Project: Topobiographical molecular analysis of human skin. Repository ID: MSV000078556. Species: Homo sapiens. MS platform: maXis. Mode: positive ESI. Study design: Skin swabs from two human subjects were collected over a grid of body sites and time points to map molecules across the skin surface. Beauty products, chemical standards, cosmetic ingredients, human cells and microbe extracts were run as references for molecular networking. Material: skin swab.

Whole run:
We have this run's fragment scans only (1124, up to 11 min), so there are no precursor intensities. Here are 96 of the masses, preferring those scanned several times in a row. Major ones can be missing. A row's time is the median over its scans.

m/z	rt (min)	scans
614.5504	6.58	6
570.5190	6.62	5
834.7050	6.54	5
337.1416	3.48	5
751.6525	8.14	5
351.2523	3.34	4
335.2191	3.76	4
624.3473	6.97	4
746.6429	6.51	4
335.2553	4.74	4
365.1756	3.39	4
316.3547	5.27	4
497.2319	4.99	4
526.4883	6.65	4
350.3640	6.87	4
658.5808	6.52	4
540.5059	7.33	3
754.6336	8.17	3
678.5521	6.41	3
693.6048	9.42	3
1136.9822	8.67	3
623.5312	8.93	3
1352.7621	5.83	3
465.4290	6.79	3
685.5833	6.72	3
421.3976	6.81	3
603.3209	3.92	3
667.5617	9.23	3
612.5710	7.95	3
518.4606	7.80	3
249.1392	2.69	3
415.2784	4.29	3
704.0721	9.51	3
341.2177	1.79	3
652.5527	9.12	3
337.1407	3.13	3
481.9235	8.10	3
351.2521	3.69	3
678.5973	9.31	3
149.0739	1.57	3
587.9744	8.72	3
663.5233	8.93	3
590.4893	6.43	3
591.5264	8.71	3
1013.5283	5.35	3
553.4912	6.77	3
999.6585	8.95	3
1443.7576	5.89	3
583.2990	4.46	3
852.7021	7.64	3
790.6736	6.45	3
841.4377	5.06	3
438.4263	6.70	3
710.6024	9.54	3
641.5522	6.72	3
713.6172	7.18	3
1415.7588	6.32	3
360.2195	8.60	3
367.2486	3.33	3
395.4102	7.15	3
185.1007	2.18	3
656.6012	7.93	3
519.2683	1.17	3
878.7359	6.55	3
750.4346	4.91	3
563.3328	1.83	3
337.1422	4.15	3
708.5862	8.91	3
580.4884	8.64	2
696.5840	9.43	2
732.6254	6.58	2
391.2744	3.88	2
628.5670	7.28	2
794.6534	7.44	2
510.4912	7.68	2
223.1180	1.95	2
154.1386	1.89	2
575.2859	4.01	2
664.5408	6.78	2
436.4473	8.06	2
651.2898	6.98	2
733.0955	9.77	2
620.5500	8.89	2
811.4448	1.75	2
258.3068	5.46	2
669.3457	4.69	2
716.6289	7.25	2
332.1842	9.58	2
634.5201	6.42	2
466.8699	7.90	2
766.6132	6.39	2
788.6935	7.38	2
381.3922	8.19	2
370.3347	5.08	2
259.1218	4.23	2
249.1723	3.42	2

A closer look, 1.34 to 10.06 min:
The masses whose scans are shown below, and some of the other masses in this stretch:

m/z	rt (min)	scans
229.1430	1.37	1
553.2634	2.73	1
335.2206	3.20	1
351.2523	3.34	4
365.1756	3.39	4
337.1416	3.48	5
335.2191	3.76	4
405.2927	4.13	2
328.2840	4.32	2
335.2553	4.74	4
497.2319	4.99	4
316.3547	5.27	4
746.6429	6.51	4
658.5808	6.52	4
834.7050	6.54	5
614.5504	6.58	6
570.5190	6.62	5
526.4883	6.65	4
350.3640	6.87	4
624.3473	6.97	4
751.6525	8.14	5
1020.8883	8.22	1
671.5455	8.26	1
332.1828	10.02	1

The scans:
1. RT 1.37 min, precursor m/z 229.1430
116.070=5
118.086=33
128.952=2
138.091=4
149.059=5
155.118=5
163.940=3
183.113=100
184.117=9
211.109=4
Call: Ion formula probably C12H21O4+. The call may need more than this one scan. Some main peaks are unassigned, so the spectrum may be mixed.

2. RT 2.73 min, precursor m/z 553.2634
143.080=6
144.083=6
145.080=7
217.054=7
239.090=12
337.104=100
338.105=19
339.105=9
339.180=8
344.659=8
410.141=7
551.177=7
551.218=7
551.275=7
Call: Ion formula probably C28H41O11+. Another ion of the same compound would help confirm this. Some main peaks are unassigned, so the spectrum may be mixed.

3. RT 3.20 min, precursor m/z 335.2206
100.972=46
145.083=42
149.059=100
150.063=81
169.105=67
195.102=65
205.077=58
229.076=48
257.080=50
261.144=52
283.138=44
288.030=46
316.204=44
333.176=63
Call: Ion formula probably C18H32NaO4+. Another ion of the same compound would help confirm this.

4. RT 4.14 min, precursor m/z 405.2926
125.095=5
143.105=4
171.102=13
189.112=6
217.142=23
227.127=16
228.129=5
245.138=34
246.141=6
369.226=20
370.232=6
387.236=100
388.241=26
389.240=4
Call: Ion formula probably C23H42NaO4+. The call may need more than this one scan. Some main peaks are unassigned, so the spectrum may be mixed.

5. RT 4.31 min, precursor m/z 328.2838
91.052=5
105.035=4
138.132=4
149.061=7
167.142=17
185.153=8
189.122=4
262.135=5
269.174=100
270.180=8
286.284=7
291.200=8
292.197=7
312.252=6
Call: Ion formula probably C19H38NO3+.

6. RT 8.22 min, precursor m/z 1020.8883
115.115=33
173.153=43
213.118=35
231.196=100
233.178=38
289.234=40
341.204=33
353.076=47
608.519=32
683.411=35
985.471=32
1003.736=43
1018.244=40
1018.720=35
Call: Ion formula probably C66H118NO6+. A better scan would help confirm this.

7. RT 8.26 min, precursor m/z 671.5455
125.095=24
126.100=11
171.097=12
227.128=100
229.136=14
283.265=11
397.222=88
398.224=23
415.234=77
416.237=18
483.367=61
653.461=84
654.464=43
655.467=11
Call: Ion formula probably C39H75O8+. Another ion of the same compound would help confirm this. Some main peaks are unassigned, so the spectrum may be mixed.

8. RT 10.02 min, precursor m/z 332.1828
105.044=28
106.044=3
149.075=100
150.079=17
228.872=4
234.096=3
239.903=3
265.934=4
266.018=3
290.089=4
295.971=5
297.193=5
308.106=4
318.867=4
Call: Ion formula probably C19H26NO4+. A better scan would help confirm this. Some main peaks are unassigned, so the spectrum may be mixed.

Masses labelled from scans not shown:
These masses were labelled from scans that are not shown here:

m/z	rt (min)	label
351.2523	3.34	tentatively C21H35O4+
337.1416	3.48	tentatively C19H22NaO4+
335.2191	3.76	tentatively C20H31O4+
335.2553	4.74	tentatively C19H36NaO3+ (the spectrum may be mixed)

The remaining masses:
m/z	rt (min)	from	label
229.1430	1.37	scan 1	tentatively C12H21O4+ (the spectrum may be mixed)
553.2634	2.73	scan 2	tentatively C28H41O11+ (the spectrum may be mixed)
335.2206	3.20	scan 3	tentatively C18H32NaO4+
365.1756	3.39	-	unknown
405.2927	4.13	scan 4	tentatively C23H42NaO4+ (the spectrum may be mixed)
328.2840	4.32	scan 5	tentatively C19H38NO3+
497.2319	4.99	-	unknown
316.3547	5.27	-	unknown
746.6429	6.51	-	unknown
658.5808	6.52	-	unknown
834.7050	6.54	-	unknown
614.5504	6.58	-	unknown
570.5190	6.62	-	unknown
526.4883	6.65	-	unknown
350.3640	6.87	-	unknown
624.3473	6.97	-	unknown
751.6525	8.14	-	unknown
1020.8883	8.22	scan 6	tentatively C66H118NO6+
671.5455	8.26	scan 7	tentatively C39H75O8+ (the spectrum may be mixed)
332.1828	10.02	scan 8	tentatively C19H26NO4+ (the spectrum may be mixed)